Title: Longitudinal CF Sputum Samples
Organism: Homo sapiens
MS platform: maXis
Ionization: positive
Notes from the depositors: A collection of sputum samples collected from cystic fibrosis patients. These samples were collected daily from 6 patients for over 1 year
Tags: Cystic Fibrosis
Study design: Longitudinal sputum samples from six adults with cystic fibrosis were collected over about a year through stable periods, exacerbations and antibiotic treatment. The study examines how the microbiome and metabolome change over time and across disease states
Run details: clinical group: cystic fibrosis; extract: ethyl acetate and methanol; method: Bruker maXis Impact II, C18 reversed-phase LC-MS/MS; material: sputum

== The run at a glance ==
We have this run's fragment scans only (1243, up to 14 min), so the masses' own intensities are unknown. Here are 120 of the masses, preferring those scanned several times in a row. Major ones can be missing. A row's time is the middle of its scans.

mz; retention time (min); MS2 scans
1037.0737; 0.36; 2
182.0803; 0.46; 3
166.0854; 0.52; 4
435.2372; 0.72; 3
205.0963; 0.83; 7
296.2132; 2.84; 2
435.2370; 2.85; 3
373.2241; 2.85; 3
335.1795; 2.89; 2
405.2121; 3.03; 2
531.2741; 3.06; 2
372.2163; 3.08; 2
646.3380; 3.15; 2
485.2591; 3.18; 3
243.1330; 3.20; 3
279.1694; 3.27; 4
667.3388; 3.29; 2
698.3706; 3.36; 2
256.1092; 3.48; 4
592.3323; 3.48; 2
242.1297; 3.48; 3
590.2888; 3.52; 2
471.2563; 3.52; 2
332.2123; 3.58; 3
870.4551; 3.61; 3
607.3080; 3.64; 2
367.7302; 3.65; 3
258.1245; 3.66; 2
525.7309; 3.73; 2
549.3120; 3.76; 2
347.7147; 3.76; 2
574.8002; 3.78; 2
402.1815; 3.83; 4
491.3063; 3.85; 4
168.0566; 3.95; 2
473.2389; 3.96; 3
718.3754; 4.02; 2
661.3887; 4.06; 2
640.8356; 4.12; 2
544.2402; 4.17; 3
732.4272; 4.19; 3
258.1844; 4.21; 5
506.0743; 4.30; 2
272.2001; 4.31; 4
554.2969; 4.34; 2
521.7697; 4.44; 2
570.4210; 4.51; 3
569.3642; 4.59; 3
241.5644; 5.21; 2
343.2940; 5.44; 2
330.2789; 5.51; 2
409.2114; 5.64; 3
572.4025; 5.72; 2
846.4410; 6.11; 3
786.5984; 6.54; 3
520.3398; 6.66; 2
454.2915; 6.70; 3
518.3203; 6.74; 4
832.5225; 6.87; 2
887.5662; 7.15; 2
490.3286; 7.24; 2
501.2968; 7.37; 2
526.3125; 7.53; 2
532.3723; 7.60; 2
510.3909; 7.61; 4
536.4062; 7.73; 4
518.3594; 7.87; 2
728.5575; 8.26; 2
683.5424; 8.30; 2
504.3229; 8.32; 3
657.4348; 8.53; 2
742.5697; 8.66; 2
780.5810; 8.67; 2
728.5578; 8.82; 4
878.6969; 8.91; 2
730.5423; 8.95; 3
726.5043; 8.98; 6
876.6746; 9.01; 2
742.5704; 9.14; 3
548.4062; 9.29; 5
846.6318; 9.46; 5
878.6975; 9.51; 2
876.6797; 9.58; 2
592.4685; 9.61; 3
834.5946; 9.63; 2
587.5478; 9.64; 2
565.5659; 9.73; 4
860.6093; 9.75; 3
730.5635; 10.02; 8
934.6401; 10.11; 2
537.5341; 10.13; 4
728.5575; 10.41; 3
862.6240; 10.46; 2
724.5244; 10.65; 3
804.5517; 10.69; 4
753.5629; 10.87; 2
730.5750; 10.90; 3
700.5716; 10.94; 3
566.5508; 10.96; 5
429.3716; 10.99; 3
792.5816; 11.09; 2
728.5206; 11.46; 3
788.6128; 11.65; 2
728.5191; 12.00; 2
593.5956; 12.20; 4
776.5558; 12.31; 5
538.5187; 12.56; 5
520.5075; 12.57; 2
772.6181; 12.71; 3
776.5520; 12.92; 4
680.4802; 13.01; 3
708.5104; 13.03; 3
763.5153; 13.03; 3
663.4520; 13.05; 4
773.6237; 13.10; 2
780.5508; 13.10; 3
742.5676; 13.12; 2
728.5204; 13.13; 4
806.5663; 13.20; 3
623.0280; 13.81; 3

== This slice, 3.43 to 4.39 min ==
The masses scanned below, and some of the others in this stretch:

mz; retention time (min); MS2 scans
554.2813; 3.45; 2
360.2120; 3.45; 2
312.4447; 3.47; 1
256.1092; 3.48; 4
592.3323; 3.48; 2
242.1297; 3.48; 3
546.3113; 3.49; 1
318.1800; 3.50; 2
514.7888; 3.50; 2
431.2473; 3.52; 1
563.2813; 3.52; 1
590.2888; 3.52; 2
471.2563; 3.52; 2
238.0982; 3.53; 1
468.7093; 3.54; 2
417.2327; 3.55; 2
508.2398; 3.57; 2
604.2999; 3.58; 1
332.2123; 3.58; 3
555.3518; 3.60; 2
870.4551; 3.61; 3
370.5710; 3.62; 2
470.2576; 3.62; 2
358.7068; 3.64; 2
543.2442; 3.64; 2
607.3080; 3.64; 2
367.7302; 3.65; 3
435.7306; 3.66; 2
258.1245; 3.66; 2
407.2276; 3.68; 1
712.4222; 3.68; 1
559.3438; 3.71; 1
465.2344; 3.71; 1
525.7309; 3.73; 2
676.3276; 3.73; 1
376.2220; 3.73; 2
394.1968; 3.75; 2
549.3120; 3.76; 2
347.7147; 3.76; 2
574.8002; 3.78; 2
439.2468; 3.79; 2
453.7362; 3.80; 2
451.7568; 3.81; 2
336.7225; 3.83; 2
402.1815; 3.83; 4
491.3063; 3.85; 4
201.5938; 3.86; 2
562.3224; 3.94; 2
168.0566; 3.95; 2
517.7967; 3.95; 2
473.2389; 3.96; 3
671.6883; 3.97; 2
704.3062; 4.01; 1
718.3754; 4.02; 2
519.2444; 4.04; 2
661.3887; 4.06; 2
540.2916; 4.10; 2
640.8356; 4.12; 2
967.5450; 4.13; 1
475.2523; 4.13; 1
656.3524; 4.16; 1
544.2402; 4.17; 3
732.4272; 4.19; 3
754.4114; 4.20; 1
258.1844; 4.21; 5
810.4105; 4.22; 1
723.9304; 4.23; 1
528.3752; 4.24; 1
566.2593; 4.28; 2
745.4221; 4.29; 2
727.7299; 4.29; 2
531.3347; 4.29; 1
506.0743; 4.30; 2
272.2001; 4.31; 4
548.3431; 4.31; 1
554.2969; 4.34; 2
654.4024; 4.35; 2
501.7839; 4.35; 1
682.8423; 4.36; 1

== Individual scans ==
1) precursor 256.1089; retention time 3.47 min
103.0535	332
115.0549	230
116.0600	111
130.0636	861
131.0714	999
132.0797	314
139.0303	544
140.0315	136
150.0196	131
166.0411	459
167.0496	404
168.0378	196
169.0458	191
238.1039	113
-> [M+H]+ of C13H18ClNO2, probably Radafaxine, CC1NC(C)(C)COC1(O)c1cccc(Cl)c1. Class: Oxazinanes.
Peak formulas, by exact mass: m/z 167.0496 C9H10ClN+•; m/z 166.0411 C9H9ClN+; m/z 139.0303 C8H8Cl+; m/z 132.0797 C9H10N+; m/z 131.0714 C9H9N+•; m/z 130.0636 C9H8N+; m/z 103.0535 C8H7+
Structure candidates for C13H18ClNO2 [M+H]+, most likely first: 72% Radafaxine, CC1NC(C)(C)COC1(O)c1cccc(Cl)c1; 12% hydroxybupropion, CC(NC(C)(C)CO)C(=O)c1cccc(Cl)c1; 4% 2-(4-chlorophenyl)-3,5,5-trimethylmorpholin-2-ol, CC1NC(C)(C)COC1(O)c1ccc(Cl)cc1; 12% none of these

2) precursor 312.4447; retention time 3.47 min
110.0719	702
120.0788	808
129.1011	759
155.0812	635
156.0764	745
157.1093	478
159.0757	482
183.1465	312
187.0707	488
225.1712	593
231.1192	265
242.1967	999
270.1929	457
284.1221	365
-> Unknown.

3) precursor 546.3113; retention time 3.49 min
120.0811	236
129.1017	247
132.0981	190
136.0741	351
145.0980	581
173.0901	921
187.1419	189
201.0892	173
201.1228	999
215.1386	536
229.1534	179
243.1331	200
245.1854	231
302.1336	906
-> Fragments with one fitting formula: 129.1017 C6H13N2O+.

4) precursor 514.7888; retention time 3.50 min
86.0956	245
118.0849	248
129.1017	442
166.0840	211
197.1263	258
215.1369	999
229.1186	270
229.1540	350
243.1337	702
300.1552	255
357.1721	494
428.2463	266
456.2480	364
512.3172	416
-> Fragments with one fitting formula: 129.1017 C6H13N2O+, 118.0849 C5H12NO2+, 86.0956 C5H12N+.

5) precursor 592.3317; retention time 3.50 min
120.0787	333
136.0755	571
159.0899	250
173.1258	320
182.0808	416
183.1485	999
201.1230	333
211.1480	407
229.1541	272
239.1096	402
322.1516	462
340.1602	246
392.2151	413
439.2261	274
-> [M+H]+ of C29H45N5O8; a weak lead is CC(C)CC(N)C(=O)NC(Cc1ccc(O)cc1)C(=O)N1CCCC1C(=O)NC(CC(C)C)C(=O)NC(CO)C(=O)O or something close to it. Class: Polypeptides. This scan alone may not settle the call.
Peak formulas, by exact mass: m/z 392.2151 C20H30N3O5+; m/z 340.1602 C14H22N5O5+; m/z 322.1516 C16H22N2O5+•; m/z 229.1541 C11H21N2O3+; m/z 201.1230 C9H17N2O3+; m/z 183.1485 C10H19N2O+; m/z 182.0808 C9H12NO3+; m/z 159.0899 C10H11N2+; m/z 136.0755 C8H10NO+

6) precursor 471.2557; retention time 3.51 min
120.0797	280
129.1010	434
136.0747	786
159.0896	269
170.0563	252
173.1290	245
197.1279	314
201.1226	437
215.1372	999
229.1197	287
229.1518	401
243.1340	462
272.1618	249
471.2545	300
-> Ion formula probably C20H35N6O7+. The call may need more than this one scan.
Peak formulas, by exact mass: m/z 471.2545 C20H35N6O7+ precursor; m/z 243.1340 C12H15N6+; m/z 229.1197 C13H15N3O+•; m/z 215.1372 C10H19N2O3+; m/z 201.1226 C9H17N2O3+; m/z 197.1279 C10H17N2O2+; m/z 170.0563 C8H10O4+•; m/z 136.0747 C8H10NO+; m/z 129.1010 C6H13N2O+; m/z 120.0797 C8H10N+
Structure candidates for C20H34N6O7 [M+H]+, most likely first: 6% CC(C)CC(NC(=O)C(CCC(N)=O)NC(=O)C1CCCN1C(=O)C(N)CC(N)=O)C(=O)O (in silico); 4% CCC(C)C(NC(=O)C(CCC(N)=O)NC(=O)C1CCCN1C(=O)C(N)CC(N)=O)C(=O)O (in silico); 90% none of these

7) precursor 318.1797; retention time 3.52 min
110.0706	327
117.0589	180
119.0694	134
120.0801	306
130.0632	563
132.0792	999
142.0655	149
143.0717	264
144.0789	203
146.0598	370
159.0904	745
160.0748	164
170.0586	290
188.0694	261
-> Likely formula C17H23N3O3 ([M+H]+, ion C17H24N3O3+). Class: Carboxylic acids and derivatives.
Peak formulas, by exact mass: m/z 188.0694 C11H10NO2+; m/z 170.0586 C11H8NO+; m/z 160.0748 C10H10NO+; m/z 159.0904 C10H11N2+; m/z 146.0598 C9H8NO+; m/z 143.0717 C10H9N+•; m/z 132.0792 C9H10N+; m/z 120.0801 C8H10N+; m/z 119.0694 C5H11O3+; m/z 110.0706 C5H8N3+
Structure candidates for C17H23N3O3 [M+H]+, most likely first: 14% tryptophylisoleucine, CCC(C)C(NC(=O)C(N)Cc1c[nH]c2ccccc12)C(=O)O; 12% CC(C)CC(NC(=O)C(N)Cc1c[nH]c2ccccc12)C(=O)O; 74% none of these

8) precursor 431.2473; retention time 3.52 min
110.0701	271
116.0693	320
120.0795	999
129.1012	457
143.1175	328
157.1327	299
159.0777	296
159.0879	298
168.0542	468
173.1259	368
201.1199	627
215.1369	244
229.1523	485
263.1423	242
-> Fragments with one fitting formula: 168.0542 C10H6N3+, 157.1327 C8H17N2O+, 143.1175 C7H15N2O+, 129.1012 C6H13N2O+, 120.0795 C8H10N+, 116.0693 C5H10NO2+, 110.0701 C5H8N3+.

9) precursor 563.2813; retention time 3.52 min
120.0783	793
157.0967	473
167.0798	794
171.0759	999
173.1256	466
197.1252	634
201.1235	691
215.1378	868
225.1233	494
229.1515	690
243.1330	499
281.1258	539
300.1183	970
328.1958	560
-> Fragments with one fitting formula: 171.0759 C7H11N2O3+, 157.0967 C7H13N2O2+.

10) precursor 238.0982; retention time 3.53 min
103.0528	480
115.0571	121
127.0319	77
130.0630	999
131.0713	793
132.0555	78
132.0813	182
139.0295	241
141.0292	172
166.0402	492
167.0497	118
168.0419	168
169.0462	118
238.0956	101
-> Appears at about the same time as scan 1, and the two masses fit one molecule, C13H18ClNO2, as [M+H]+ there and [M+H-H2O]+ here. The ion is then C13H17ClNO+.
Peak formulas, by exact mass: m/z 238.0956 C13H17ClNO+ precursor; m/z 166.0402 C9H9ClN+; m/z 139.0295 C8H8Cl+; m/z 131.0713 C9H9N+•; m/z 103.0528 C8H7+

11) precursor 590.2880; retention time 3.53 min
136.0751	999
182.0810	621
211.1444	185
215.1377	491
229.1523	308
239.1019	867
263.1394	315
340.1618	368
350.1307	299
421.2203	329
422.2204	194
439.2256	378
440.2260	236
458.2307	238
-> Fragments with one fitting formula: 136.0751 C8H10NO+.

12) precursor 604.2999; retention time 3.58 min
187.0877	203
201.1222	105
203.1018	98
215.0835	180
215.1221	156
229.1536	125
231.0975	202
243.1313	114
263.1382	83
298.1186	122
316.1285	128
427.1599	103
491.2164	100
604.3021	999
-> No annotation.

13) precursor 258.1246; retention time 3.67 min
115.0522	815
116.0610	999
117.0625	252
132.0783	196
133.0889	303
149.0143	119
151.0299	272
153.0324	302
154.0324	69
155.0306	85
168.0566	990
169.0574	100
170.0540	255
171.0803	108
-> [M+H]+ of C13H20ClNO2; best candidate, uncertain: CC(NC(C)(C)CO)C(O)c1cccc(Cl)c1. Class: Benzene and substituted derivatives. This scan alone may not settle the call.
Peak formulas, by exact mass: m/z 168.0566 C9H11ClN+; m/z 153.0324 C8H8ClN+•; m/z 116.0610 C9H8+•
Structure candidates for C13H20ClNO2 [M+H]+, most likely first: 51% CC(NC(C)(C)CO)C(O)c1cccc(Cl)c1; 3% COCC(C)OC(c1cccc(Cl)c1)C(C)N; 3% CC(NC(C)(C)CO)C(O)c1ccc(Cl)cc1; 43% none of these

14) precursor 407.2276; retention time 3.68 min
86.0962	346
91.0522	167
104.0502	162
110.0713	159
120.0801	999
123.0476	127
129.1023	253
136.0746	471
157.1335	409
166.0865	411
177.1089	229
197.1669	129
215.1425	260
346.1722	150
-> Ion formula probably C20H31N4O5+.
Peak formulas, by exact mass: m/z 215.1425 C15H19O+; m/z 157.1335 C8H17N2O+; m/z 136.0746 C8H10NO+; m/z 129.1023 C6H13N2O+; m/z 120.0801 C8H10N+; m/z 110.0713 C5H8N3+; m/z 86.0962 C5H12N+

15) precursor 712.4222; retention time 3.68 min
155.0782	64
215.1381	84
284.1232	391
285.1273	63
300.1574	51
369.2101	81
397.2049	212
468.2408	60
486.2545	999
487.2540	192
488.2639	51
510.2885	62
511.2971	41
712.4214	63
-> Likely formula C33H57N7O10 ([M+H]+, ion C33H58N7O10+). Class: Carboxylic acids and derivatives.
Peak formulas, by exact mass: m/z 712.4214 C33H58N7O10+ precursor; m/z 511.2971 C26H43N2O8+; m/z 510.2885 C24H40N5O7+; m/z 488.2639 C16H38N7O10+; m/z 487.2540 C27H37NO7+•; m/z 468.2408 C21H34N5O7+; m/z 300.1574 C18H22NO3+; m/z 215.1381 C10H19N2O3+

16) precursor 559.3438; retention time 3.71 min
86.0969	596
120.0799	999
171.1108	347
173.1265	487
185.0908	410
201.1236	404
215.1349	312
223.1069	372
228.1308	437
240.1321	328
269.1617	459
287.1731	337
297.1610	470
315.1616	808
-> Ion formula probably C25H47N6O8+.
Peak formulas, by exact mass: m/z 287.1731 C17H23N2O2+; m/z 269.1617 C15H19N5+•; m/z 240.1321 C11H18N3O3+; m/z 228.1308 C8H16N6O2+•; m/z 223.1069 C11H15N2O3+; m/z 185.0908 C8H13N2O3+; m/z 173.1265 C8H17N2O2+; m/z 120.0799 C8H10N+

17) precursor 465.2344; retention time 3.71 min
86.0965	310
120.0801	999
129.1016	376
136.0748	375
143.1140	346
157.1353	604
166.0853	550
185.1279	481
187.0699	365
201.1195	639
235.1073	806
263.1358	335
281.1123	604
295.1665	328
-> Likely formula C22H32N4O7 ([M+H]+, ion C22H33N4O7+). This scan alone may not settle the call.
Peak formulas, by exact mass: m/z 295.1665 C20H23O2+; m/z 281.1123 C13H17N2O5+; m/z 235.1073 C12H15N2O3+; m/z 187.0699 C7H11N2O4+; m/z 185.1279 C9H17N2O2+; m/z 166.0853 C9H12NO2+; m/z 136.0748 C8H10NO+; m/z 129.1016 C6H13N2O+; m/z 120.0801 C8H10N+; m/z 86.0965 C5H12N+
Structure candidates for C22H32N4O7 [M+H]+, most likely first: 11% CC(C)CC(NC(=O)C(C)N)C(=O)NC(CC(=O)O)C(=O)NC(Cc1ccccc1)C(=O)O (in silico); 3% CCC(C)C(NC(=O)C(C)N)C(=O)NC(CC(=O)O)C(=O)NC(Cc1ccccc1)C(=O)O (in silico); 86% none of these

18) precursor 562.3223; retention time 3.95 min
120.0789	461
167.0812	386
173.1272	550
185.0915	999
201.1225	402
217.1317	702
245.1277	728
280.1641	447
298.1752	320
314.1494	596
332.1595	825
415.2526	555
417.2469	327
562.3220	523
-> Likely formula C28H43N5O7 ([M+H]+, ion C28H44N5O7+). Class: Polypeptides.
Peak formulas, by exact mass: m/z 562.3220 C28H44N5O7+ precursor; m/z 417.2469 C22H33N4O4+; m/z 415.2526 C19H35N4O6+; m/z 332.1595 C17H22N3O4+; m/z 314.1494 C19H22O4+•; m/z 298.1752 C14H24N3O4+; m/z 280.1641 C14H22N3O3+; m/z 245.1277 C14H17N2O2+; m/z 217.1317 C13H17N2O+; m/z 201.1225 C9H17N2O3+; m/z 185.0915 C8H13N2O3+; m/z 173.1272 C8H17N2O2+; m/z 167.0812 C8H11N2O2+
Structure candidates for C28H43N5O7 [M+H]+, most likely first: 7% CCC(C)C(NC(=O)C(CO)NC(=O)C1CCCN1C(=O)C(N)Cc1ccccc1)C(=O)NC(C(=O)O)C(C)C (in silico); 5% CC(C)CC(NC(=O)C(CO)NC(=O)C1CCCN1C(=O)C(N)Cc1ccccc1)C(=O)NC(C(=O)O)C(C)C (in silico); 88% none of these

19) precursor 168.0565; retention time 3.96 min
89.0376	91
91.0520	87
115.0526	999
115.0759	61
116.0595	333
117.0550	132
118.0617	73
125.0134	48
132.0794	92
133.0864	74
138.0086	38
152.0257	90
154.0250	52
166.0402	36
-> Ion formula probably C9H11ClN+. This scan alone may not settle the call. Some main peaks are unassigned, so the spectrum may be mixed.

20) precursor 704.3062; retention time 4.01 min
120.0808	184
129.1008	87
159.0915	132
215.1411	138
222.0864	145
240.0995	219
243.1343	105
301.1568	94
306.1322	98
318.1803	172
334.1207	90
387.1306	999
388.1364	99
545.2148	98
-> Tentative formulas, best first: C39H45F2N3O5P+ 0.50. If right, neutral C39H44F2N3O5P, [M+H]+. Assuming C39H45F2N3O5P+: peaks explained: 240.0995 C15H14NO2+, 215.1411 C15H19O+, 129.1008 C6H13N2O+.

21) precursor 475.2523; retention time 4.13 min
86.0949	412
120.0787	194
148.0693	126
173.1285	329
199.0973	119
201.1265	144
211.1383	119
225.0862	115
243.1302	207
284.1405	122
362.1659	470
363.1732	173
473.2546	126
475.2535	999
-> No confident match or formula.

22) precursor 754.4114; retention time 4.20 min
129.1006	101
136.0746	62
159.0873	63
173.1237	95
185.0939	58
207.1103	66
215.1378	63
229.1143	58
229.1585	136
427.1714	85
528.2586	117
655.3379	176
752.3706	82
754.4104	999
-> Likely formula C36H57N7O9 ([M+Na]+, ion C36H57N7NaO9+). Another ion of the same compound would help confirm this.
Peak formulas, by exact mass: m/z 754.4104 C36H57N7NaO9+ precursor; m/z 655.3379 C31H48N6NaO8+; m/z 528.2586 C21H39N5NaO9+; m/z 229.1143 C8H18N2NaO4+; m/z 215.1378 C10H19N2O3+; m/z 207.1103 C9H13N5O+•; m/z 185.0939 C11H11N3+•; m/z 136.0746 C8H10NO+; m/z 129.1006 C6H13N2O+

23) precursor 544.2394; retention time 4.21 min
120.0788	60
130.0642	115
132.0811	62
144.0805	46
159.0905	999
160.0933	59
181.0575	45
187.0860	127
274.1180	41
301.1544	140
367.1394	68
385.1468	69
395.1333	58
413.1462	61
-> Likely formula C26H33N5O8 ([M+H]+, ion C26H34N5O8+).
Peak formulas, by exact mass: m/z 413.1462 C25H21N2O4+; m/z 395.1333 C20H19N4O5+; m/z 385.1468 C19H21N4O5+; m/z 301.1544 C20H19N3+•; m/z 187.0860 C11H11N2O+; m/z 159.0905 C10H11N2+; m/z 144.0805 C10H10N+; m/z 130.0642 C9H8N+

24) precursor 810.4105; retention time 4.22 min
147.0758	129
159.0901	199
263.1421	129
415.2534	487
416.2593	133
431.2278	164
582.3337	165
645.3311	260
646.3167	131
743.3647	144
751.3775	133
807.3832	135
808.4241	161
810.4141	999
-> Fragments with one fitting formula: 159.0901 C10H11N2+, 147.0758 C5H11N2O3+.

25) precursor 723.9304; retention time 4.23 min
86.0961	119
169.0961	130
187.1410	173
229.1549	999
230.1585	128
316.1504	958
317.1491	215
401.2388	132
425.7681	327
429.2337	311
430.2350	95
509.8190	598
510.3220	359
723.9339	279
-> Fragments with one fitting formula: 169.0961 C8H13N2O2+, 86.0961 C5H12N+.

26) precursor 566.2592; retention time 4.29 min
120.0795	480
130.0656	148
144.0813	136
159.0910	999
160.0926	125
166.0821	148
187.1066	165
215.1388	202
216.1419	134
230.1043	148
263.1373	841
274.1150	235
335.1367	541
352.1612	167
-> Likely formula C29H35N5O7 ([M+H]+, ion C29H36N5O7+). Class: Polypeptides.
Peak formulas, by exact mass: m/z 352.1612 C17H24N2O6+•; m/z 335.1367 C20H19N2O3+; m/z 274.1150 C11H18N2O6+•; m/z 263.1373 C14H19N2O3+; m/z 230.1043 C13H14N2O2+•; m/z 187.1066 C8H15N2O3+; m/z 159.0910 C10H11N2+; m/z 120.0795 C8H10N+
Structure candidates for C29H35N5O7 [M+H]+, most likely first: 15% CC(C)C(NC(=O)C(Cc1c[nH]c2ccccc12)NC(=O)C(N)Cc1ccccc1)C(=O)NC(CC(=O)O)C(=O)O; 85% none of these

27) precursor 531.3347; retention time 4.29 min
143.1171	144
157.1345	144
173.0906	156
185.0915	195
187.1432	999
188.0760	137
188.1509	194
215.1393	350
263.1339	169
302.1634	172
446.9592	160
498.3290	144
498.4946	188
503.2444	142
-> Fragments with one fitting formula: 173.0906 C7H13N2O3+, 143.1171 C7H15N2O+.

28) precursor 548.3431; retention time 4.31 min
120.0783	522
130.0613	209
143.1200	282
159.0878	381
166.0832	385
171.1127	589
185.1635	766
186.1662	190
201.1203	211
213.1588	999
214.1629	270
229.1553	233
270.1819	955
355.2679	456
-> Likely formula C28H45N5O6 ([M+H]+, ion C28H46N5O6+). Class: Polypeptides.
Peak formulas, by exact mass: m/z 355.2679 C18H35N4O3+; m/z 229.1553 C14H19N3+•; m/z 213.1588 C11H21N2O2+; m/z 185.1635 C10H21N2O+; m/z 171.1127 C8H15N2O2+

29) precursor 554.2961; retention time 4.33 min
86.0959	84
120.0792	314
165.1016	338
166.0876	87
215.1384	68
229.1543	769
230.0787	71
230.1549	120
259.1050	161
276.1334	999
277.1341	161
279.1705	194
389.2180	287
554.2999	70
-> Likely formula C29H39N5O6 ([M+H]+, ion C29H40N5O6+). Class: Polypeptides.
Peak formulas, by exact mass: m/z 554.2999 C29H40N5O6+ precursor; m/z 279.1705 C18H21N3+•; m/z 276.1334 C14H18N3O3+; m/z 259.1050 C12H13N5O2+•; m/z 215.1384 C10H19N2O3+; m/z 165.1016 C9H13N2O+; m/z 120.0792 C8H10N+; m/z 86.0959 C5H12N+
Structure candidates for C29H39N5O6 [M+H]+, most likely first: 15% CC(C)CC(NC(=O)C(CCC(N)=O)NC(=O)C(N)Cc1ccccc1)C(=O)NC(Cc1ccccc1)C(=O)O (in silico); 6% CCC(C)C(NC(=O)C(CCC(N)=O)NC(=O)C(N)Cc1ccccc1)C(=O)NC(Cc1ccccc1)C(=O)O (in silico); 79% none of these

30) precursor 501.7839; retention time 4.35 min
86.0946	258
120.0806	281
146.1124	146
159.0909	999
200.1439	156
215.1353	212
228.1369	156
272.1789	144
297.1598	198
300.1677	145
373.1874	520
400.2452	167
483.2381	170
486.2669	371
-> Fragments with one fitting formula: 159.0909 C10H11N2+, 120.0806 C8H10N+.

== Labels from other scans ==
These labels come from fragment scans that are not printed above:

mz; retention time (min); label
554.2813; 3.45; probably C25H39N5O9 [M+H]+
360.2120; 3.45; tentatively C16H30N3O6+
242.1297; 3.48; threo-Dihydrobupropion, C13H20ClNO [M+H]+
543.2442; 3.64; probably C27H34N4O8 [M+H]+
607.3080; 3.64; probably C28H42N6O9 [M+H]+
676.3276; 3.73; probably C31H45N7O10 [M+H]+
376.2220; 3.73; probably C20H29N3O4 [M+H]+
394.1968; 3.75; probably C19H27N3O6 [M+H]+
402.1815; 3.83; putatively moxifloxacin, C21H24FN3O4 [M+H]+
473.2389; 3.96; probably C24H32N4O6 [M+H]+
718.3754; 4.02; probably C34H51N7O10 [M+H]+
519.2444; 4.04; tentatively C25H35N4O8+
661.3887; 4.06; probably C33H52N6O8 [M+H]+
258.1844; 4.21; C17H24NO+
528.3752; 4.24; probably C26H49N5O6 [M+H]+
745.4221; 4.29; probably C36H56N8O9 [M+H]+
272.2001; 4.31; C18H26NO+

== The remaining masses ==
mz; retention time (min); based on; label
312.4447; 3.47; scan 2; not assigned
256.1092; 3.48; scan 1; likely Radafaxine, C13H18ClNO2 [M+H]+
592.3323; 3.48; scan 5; tentatively CC(C)CC(N)C(=O)NC(Cc1ccc(O)cc1)C(=O)N1CCCC1C(=O)NC(CC(C)C)C(=O)NC(CO)C(=O)O or an isomer, C29H45N5O8 [M+H]+
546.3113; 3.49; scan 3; not assigned
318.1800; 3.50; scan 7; probably C17H23N3O3 [M+H]+
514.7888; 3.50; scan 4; not assigned
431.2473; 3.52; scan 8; not assigned
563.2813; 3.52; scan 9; not assigned
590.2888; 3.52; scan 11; not assigned
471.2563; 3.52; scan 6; tentatively C20H35N6O7+
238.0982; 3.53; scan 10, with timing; probably [M+H-H2O]+ of the molecule that gives 256.1092 (likely Radafaxine)
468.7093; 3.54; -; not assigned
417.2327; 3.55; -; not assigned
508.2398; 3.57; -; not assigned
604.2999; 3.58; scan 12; not assigned
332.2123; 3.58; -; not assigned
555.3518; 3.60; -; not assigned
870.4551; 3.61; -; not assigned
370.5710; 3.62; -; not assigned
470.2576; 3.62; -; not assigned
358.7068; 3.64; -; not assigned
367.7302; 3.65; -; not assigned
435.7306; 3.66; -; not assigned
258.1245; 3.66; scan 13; tentatively CC(NC(C)(C)CO)C(O)c1cccc(Cl)c1, C13H20ClNO2 [M+H]+
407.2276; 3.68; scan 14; tentatively C20H31N4O5+
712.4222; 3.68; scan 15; probably C33H57N7O10 [M+H]+
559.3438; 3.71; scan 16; tentatively C25H47N6O8+
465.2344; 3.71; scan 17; probably C22H32N4O7 [M+H]+
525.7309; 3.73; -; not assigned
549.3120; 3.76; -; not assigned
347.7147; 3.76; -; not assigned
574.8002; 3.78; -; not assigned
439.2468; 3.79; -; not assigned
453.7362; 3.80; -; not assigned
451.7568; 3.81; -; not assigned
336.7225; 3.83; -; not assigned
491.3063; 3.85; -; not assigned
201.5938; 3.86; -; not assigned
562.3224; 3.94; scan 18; probably C28H43N5O7 [M+H]+
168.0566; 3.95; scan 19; tentatively C9H11ClN+ (the spectrum may be mixed)
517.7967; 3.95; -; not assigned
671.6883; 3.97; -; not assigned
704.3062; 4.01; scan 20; not assigned
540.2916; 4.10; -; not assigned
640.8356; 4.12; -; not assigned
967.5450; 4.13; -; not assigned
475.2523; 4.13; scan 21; not assigned
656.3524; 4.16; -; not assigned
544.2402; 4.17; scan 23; probably C26H33N5O8 [M+H]+
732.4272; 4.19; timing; probably [M+H]+ of the molecule that gives 754.4114 (C36H57N7O9)
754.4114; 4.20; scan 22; probably C36H57N7O9 [M+Na]+
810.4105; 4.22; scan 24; not assigned
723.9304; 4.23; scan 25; not assigned
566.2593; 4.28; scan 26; probably C29H35N5O7 [M+H]+
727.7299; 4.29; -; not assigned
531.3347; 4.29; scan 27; not assigned
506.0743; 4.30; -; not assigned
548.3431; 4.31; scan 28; probably C28H45N5O6 [M+H]+
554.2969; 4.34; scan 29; probably C29H39N5O6 [M+H]+
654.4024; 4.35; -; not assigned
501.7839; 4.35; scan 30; not assigned
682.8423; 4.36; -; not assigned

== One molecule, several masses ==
- At 3.48 min, 2 masses probably come from one molecule, likely Radafaxine (C13H18ClNO2): 256.1092 [M+H]+ and 238.0982 [M+H-H2O]+.
- At 4.20 min, 2 masses probably come from one molecule, C36H57N7O9: 754.4114 [M+Na]+ and 732.4272 [M+H]+.